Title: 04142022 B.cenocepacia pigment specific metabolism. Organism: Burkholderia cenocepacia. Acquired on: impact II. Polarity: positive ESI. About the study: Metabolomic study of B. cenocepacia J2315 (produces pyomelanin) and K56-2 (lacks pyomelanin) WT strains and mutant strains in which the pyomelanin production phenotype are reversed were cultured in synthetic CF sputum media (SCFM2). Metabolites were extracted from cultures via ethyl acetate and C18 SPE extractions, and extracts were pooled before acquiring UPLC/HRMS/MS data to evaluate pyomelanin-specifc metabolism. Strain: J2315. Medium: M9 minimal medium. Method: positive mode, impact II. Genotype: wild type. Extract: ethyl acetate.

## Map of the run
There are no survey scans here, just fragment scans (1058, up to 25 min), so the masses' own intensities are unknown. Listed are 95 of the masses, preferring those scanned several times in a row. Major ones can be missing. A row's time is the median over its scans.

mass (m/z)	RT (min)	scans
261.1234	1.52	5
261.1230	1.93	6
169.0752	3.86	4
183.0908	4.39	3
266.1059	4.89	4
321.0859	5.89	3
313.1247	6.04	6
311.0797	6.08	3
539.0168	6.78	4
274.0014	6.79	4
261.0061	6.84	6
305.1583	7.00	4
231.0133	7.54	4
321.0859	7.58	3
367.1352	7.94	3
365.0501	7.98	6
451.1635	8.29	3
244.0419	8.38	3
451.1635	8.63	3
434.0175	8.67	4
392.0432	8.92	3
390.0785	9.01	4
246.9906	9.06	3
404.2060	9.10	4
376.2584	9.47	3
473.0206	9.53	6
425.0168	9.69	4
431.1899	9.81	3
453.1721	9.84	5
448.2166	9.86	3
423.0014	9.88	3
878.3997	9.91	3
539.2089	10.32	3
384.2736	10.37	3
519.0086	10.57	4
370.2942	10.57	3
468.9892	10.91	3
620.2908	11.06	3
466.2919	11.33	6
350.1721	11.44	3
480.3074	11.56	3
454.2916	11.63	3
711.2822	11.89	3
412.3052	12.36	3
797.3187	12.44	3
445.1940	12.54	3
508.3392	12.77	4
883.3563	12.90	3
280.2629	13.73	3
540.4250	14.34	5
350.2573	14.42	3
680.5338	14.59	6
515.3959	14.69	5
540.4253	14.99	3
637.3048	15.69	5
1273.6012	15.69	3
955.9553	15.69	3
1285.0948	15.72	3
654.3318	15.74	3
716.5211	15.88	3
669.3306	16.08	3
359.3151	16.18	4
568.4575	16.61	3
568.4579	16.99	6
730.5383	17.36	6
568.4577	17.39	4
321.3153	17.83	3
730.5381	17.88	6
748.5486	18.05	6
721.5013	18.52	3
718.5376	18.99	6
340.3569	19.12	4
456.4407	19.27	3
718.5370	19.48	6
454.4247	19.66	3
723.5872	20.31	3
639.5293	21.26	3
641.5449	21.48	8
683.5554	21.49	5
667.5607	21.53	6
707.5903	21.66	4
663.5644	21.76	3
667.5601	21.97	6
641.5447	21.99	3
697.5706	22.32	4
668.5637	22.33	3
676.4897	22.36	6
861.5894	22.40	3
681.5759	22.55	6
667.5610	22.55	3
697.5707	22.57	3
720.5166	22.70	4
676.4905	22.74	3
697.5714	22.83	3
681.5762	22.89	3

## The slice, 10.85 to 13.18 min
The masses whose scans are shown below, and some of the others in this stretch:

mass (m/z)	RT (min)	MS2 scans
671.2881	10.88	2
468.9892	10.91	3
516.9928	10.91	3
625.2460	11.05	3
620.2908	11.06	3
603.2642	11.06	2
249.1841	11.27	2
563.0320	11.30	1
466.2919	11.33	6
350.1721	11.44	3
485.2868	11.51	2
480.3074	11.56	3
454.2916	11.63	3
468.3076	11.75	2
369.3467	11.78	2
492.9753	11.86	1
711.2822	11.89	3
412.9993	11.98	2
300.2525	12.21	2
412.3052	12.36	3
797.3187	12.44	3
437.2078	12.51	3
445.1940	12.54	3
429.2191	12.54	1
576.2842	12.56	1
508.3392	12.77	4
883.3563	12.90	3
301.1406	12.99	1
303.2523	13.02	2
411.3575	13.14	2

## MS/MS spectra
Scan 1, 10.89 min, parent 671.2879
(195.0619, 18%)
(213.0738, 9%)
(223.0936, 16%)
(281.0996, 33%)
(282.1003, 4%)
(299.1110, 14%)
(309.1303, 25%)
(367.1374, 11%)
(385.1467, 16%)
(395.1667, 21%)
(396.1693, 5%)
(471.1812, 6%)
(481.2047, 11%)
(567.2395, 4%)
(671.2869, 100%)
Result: Ion C30H48NaO15+, likely [M+Na]+ of C30H48O15; structure open. Confidence 0.97. Likely class: Carboxylic acids and derivatives.
Fragment ions: 671.2869 = C30H48NaO15+ precursor | 471.1812 = C20H32NaO11+ | 367.1374 = C18H23O8+ | 299.1110 = C14H19O7+ | 223.0936 = C10H16NaO4+ | 195.0619 = C8H12NaO4+

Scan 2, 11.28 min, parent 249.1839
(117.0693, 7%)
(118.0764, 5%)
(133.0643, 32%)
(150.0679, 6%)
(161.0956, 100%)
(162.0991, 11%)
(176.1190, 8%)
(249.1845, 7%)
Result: Ion C16H25O2+, likely [M+H]+ of C16H24O2; structure open. Confidence 0.89. Likely class: Organooxygen compounds.
Fragment ions: 249.1845 = C16H25O2+ precursor | 161.0956 = C11H13O+ | 133.0643 = C9H9O+ | 117.0693 = C9H9+

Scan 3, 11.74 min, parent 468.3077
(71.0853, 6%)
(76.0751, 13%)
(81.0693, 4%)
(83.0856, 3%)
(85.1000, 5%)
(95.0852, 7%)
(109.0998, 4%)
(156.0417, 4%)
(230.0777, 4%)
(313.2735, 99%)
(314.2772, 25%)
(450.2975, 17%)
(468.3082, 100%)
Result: Ion formula C22H47NO7P+; adduct and structure open. Confidence 0.99. Likely class: Glycerophospholipids.
Fragment ions: 468.3082 = C22H47NO7P+ precursor | 450.2975 = C22H45NO6P+ | 313.2735 = C19H37O3+ | 230.0777 = C6H17NO6P+ | 156.0417 = C3H11NO4P+ | 109.0998 = C8H13+ | 95.0852 = C7H11+ | 85.1000 = C6H13+ | 81.0693 = C6H9+ | 76.0751 = C3H10NO+ | 71.0853 = C5H11+

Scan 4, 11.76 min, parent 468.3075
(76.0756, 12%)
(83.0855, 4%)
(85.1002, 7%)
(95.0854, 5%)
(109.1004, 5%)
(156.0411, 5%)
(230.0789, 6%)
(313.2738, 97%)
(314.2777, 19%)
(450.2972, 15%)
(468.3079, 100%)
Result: Ion formula C22H47NO7P+; adduct and structure open. Confidence 0.99. Likely class: Glycerophospholipids.
Fragment ions: 468.3079 = C22H47NO7P+ precursor | 450.2972 = C22H45NO6P+ | 313.2738 = C19H37O3+ | 156.0411 = C3H11NO4P+ | 109.1004 = C8H13+ | 95.0854 = C7H11+ | 85.1002 = C6H13+ | 83.0855 = C6H11+ | 76.0756 = C3H10NO+

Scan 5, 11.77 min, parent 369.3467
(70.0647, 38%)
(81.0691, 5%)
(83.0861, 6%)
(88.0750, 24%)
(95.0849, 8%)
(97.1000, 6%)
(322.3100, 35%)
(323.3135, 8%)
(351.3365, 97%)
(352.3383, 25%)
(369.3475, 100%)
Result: Ion C22H45N2O2+, likely [M+H]+ of C22H44N2O2; structure open. Confidence 0.74.
Fragment ions: 369.3475 = C22H45N2O2+ precursor | 351.3365 = C22H43N2O+ | 322.3100 = C21H40NO+ | 97.1000 = C7H13+ | 95.0849 = C7H11+ | 88.0750 = C4H10NO+ | 83.0861 = C6H11+ | 81.0691 = C6H9+ | 70.0647 = C4H8N+

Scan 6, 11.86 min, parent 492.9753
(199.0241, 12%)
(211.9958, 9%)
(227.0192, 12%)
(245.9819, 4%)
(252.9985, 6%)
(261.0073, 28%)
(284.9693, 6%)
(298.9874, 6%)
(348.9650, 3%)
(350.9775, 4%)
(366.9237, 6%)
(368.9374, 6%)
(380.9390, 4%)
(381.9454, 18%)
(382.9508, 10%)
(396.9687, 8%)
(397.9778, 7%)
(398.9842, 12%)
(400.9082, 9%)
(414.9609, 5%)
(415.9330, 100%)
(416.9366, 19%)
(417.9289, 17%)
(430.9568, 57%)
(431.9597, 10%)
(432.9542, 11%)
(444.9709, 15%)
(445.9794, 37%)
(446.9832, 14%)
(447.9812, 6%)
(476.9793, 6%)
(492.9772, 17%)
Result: Reads as inorganic or metal-containing ion. Confidence 0.65.

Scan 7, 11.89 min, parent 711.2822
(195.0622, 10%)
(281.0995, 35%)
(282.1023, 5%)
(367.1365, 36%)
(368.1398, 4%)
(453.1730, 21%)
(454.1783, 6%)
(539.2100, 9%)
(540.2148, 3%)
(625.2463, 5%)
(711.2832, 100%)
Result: Ion formula C32H48NaO16+; adduct and structure open. Confidence 0.99.
Fragment ions: 711.2832 = C32H48NaO16+ precursor | 195.0622 = C8H12NaO4+

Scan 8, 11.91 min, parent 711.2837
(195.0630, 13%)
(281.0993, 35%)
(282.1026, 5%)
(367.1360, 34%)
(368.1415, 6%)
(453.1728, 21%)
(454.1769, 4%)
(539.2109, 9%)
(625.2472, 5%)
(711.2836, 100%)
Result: Ion formula C32H48NaO16+; adduct and structure open. Confidence 0.99.
Fragment ions: 711.2836 = C32H48NaO16+ precursor | 195.0630 = C8H12NaO4+

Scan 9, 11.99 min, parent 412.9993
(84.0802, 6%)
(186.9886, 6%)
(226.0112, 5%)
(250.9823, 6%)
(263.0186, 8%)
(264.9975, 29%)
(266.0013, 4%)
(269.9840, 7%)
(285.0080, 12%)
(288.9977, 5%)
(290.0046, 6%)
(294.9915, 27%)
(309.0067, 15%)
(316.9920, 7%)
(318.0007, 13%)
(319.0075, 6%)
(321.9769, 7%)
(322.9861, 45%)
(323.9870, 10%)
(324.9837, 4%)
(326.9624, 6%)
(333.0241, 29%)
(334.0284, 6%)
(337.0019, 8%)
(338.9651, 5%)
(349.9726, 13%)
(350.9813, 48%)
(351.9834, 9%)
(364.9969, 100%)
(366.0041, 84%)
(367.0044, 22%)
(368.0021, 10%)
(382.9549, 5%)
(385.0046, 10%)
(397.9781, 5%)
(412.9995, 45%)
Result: Reads as metal adduct ion. Confidence 0.58.

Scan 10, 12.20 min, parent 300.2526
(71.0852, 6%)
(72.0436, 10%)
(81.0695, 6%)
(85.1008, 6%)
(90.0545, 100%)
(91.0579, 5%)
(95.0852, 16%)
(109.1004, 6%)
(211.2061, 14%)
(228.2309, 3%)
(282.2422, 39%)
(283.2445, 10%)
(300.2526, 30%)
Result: Ion C17H34NO3+, likely [M+H]+ of C17H33NO3; structure open. Confidence 0.99. Likely class: Carboxylic acids and derivatives.
Fragment ions: 300.2526 = C17H34NO3+ precursor | 282.2422 = C17H32NO2+ | 211.2061 = C14H27O+ | 109.1004 = C8H13+ | 95.0852 = C7H11+ | 90.0545 = C3H8NO2+ | 85.1008 = C6H13+ | 81.0695 = C6H9+ | 72.0436 = C3H6NO+ | 71.0852 = C5H11+
Chance of each structure for C17H33NO3 [M+H]+: 3-(tetradecanoylamino)propanoic acid, CCCCCCCCCCCCCC(=O)NCCC(=O)O (0.38) | none of these (0.62)

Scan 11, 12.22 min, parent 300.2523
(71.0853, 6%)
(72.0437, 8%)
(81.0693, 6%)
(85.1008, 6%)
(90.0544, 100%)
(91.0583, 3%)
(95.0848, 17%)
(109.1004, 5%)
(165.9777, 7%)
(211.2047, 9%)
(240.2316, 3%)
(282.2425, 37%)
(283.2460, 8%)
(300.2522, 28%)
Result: Ion C17H34NO3+, likely [M+H]+ of C17H33NO3; structure open. Confidence 0.99. Likely class: Carboxylic acids and derivatives.
Fragment ions: 300.2522 = C17H34NO3+ precursor | 282.2425 = C17H32NO2+ | 211.2047 = C14H27O+ | 109.1004 = C8H13+ | 95.0848 = C7H11+ | 90.0544 = C3H8NO2+ | 85.1008 = C6H13+ | 81.0693 = C6H9+ | 72.0437 = C3H6NO+ | 71.0853 = C5H11+
Chance of each structure for C17H33NO3 [M+H]+: 3-(tetradecanoylamino)propanoic acid, CCCCCCCCCCCCCC(=O)NCCC(=O)O (0.38) | none of these (0.62)

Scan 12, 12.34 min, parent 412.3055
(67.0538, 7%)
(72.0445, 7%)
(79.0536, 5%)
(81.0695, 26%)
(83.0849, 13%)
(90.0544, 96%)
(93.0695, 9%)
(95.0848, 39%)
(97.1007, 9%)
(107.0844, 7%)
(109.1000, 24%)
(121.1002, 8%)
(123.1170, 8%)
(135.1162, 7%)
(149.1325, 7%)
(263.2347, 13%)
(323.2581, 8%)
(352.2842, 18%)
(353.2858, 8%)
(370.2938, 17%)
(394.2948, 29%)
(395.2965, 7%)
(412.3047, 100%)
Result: Ion formula C23H42NO5+; adduct and structure open. Confidence 0.99. Likely class: Carboxylic acids and derivatives.
Fragment ions: 412.3047 = C23H42NO5+ precursor | 394.2948 = C23H40NO4+ | 370.2938 = C21H40NO4+ | 352.2842 = C21H38NO3+ | 323.2581 = C20H35O3+ | 263.2347 = C18H31O+ | 149.1325 = C11H17+ | 135.1162 = C10H15+ | 123.1170 = C9H15+ | 121.1002 = C9H13+ | 109.1000 = C8H13+ | 107.0844 = C8H11+ | 97.1007 = C7H13+ | 95.0848 = C7H11+ | 93.0695 = C7H9+ | 90.0544 = C3H8NO2+ | 83.0849 = C6H11+ | 81.0695 = C6H9+ | 79.0536 = C6H7+ | 72.0445 = C3H6NO+ | 67.0538 = C5H7+

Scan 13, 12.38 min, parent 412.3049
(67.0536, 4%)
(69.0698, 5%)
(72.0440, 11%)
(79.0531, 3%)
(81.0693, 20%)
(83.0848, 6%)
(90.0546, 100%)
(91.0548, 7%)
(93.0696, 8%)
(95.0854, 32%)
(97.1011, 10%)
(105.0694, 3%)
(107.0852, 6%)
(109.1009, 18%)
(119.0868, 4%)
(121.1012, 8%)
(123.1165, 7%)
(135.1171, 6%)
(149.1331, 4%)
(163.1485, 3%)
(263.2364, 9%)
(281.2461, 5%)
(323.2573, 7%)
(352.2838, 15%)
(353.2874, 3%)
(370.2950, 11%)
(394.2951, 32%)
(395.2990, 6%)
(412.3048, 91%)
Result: Ion formula C23H42NO5+; adduct and structure open. Confidence 0.99. Likely class: Carboxylic acids and derivatives.
Fragment ions: 412.3048 = C23H42NO5+ precursor | 394.2951 = C23H40NO4+ | 370.2950 = C21H40NO4+ | 352.2838 = C21H38NO3+ | 323.2573 = C20H35O3+ | 281.2461 = C18H33O2+ | 263.2364 = C18H31O+ | 135.1171 = C10H15+ | 123.1165 = C9H15+ | 121.1012 = C9H13+ | 109.1009 = C8H13+ | 107.0852 = C8H11+ | 97.1011 = C7H13+ | 95.0854 = C7H11+ | 93.0696 = C7H9+ | 91.0548 = C7H7+ | 90.0546 = C3H8NO2+ | 83.0848 = C6H11+ | 81.0693 = C6H9+ | 72.0440 = C3H6NO+ | 69.0698 = C5H9+

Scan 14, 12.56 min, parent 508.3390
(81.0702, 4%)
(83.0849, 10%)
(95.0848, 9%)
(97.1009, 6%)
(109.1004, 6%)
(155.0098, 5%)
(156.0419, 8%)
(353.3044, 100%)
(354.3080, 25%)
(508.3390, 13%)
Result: Ion formula probably C25H51NO7P+. Confidence 0.80. Likely class: Glycerophospholipids.
Fragment ions: 508.3390 = C25H51NO7P+ precursor | 353.3044 = C22H41O3+ | 156.0419 = C3H11NO4P+ | 155.0098 = C3H8O5P+ | 109.1004 = C8H13+ | 97.1009 = C7H13+ | 95.0848 = C7H11+ | 83.0849 = C6H11+

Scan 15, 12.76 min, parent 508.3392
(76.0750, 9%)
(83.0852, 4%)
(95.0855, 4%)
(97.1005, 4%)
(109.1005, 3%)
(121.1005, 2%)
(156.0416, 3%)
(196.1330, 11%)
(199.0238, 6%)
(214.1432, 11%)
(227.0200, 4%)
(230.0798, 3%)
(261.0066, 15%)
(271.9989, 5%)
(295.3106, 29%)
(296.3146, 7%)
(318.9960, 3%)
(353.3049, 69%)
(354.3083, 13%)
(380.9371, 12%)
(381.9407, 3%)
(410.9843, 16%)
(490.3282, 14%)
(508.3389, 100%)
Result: Ion C25H51NO7P+, likely [M+H]+ of C25H50NO7P; structure open. Confidence 0.74. Likely class: Glycerophospholipids. This scan alone may not settle the call.
Fragment ions: 508.3389 = C25H51NO7P+ precursor | 490.3282 = C25H49NO6P+ | 353.3049 = C22H41O3+ | 214.1432 = C11H20NO3+ | 196.1330 = C11H18NO2+ | 156.0416 = C3H11NO4P+ | 109.1005 = C8H13+ | 97.1005 = C7H13+ | 95.0855 = C7H11+ | 83.0852 = C6H11+ | 76.0750 = C3H10NO+
Chance of each structure for C25H50NO7P [M+H]+: CCCCCCCCCC=CCCCCCCCC(=O)OCC(O)COP(=O)(O)OCCNC (in silico) (0.11) | CCCCCCC1CC1CCCCCCCCCC(=O)OCC(O)COP(=O)(O)OCCNC (in silico) (0.03) | none of these (0.86)

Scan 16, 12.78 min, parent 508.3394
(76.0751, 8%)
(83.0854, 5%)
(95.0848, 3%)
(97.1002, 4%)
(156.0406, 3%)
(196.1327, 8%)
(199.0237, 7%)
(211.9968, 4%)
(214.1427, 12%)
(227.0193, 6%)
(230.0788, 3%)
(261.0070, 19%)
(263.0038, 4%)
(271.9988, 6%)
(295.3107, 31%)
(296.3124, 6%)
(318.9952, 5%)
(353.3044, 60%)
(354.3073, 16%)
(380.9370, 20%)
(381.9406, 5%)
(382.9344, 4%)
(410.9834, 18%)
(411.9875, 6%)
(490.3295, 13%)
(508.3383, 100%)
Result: Ion formula probably C25H51NO7P+. This scan alone may not settle the call.

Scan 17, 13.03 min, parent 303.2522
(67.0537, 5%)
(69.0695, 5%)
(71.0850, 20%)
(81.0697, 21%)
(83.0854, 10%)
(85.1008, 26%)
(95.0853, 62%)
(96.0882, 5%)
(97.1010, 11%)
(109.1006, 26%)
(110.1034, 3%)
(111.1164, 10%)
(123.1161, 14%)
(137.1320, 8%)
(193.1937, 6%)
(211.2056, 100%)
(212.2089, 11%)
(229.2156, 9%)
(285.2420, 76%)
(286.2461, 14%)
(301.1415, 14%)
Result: Lipid MG 14:0 (C17H34O4, [M+H]+), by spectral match. Compound class: monoacylglycerol.
Fragment ions: 285.2420 = C17H33O3+ | 229.2156 = C14H29O2+ | 211.2056 = C14H27O+ | 193.1937 = C14H25+ | 137.1320 = C10H17+ | 123.1161 = C9H15+ | 111.1164 = C8H15+ | 109.1006 = C8H13+ | 97.1010 = C7H13+ | 95.0853 = C7H11+ | 85.1008 = C6H13+ | 83.0854 = C6H11+ | 81.0697 = C6H9+ | 71.0850 = C5H11+ | 69.0695 = C5H9+ | 67.0537 = C5H7+

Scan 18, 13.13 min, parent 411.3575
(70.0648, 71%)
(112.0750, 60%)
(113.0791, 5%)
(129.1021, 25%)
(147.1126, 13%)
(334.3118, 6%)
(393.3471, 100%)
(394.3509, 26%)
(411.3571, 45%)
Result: Ion C24H47N2O3+, likely [M+H]+ of C24H46N2O3; structure open. Confidence 0.72.
Fragment ions: 411.3571 = C24H47N2O3+ precursor | 393.3471 = C24H45N2O2+ | 147.1126 = C6H15N2O2+ | 129.1021 = C6H13N2O+ | 112.0750 = C6H10NO+ | 70.0648 = C4H8N+

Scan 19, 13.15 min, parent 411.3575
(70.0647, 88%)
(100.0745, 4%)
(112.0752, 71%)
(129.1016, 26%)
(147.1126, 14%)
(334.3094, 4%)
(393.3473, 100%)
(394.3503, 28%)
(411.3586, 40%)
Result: Ion C24H47N2O3+, likely [M+H]+ of C24H46N2O3; structure open. Confidence 0.72.
Fragment ions: 411.3586 = C24H47N2O3+ precursor | 393.3473 = C24H45N2O2+ | 147.1126 = C6H15N2O2+ | 129.1016 = C6H13N2O+ | 112.0752 = C6H10NO+ | 100.0745 = C5H10NO+ | 70.0647 = C4H8N+

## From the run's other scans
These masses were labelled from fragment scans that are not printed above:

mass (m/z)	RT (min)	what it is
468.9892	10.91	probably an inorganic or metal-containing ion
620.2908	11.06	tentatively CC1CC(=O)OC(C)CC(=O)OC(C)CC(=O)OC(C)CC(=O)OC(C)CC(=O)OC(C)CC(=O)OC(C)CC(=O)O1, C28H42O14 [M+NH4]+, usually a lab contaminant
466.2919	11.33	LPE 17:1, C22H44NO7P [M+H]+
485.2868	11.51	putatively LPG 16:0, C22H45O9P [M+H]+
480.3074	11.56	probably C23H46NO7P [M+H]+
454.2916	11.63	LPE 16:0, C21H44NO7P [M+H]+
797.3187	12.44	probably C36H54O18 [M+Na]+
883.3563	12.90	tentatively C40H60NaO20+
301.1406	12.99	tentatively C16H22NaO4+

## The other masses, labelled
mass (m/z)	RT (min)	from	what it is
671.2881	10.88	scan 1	probably C30H48O15 [M+Na]+
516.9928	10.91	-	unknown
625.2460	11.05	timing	probably [M+Na]+ of the molecule that gives 620.2908 (C28H42O14), usually a lab contaminant
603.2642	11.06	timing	probably [M+H]+ of the molecule that gives 620.2908 (C28H42O14), usually a lab contaminant
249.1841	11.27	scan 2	probably C16H24O2 [M+H]+
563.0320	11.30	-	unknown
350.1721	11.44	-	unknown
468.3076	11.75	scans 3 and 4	C22H47NO7P+
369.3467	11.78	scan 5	probably C22H44N2O2 [M+H]+
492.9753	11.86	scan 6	probably an inorganic or metal-containing ion
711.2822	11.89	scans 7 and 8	C32H48NaO16+
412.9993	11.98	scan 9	probably a metal adduct ion
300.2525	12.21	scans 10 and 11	probably C17H33NO3 [M+H]+
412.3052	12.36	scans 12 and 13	C23H42NO5+
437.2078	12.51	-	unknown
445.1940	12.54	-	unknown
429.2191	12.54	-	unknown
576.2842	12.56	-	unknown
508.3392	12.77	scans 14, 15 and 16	probably C25H50NO7P [M+H]+
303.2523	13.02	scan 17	putatively MG 14:0, C17H34O4 [M+H]+
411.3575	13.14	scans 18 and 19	probably C24H46N2O3 [M+H]+

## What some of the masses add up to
- At 11.06 min, 3 masses probably come from one molecule, tentatively CC1CC(=O)OC(C)CC(=O)OC(C)CC(=O)OC(C)CC(=O)OC(C)CC(=O)OC(C)CC(=O)OC(C)CC(=O)O1 (C28H42O14), usually a lab contaminant: 620.2908 [M+NH4]+, 603.2642 [M+H]+ and 625.2460 [M+Na]+.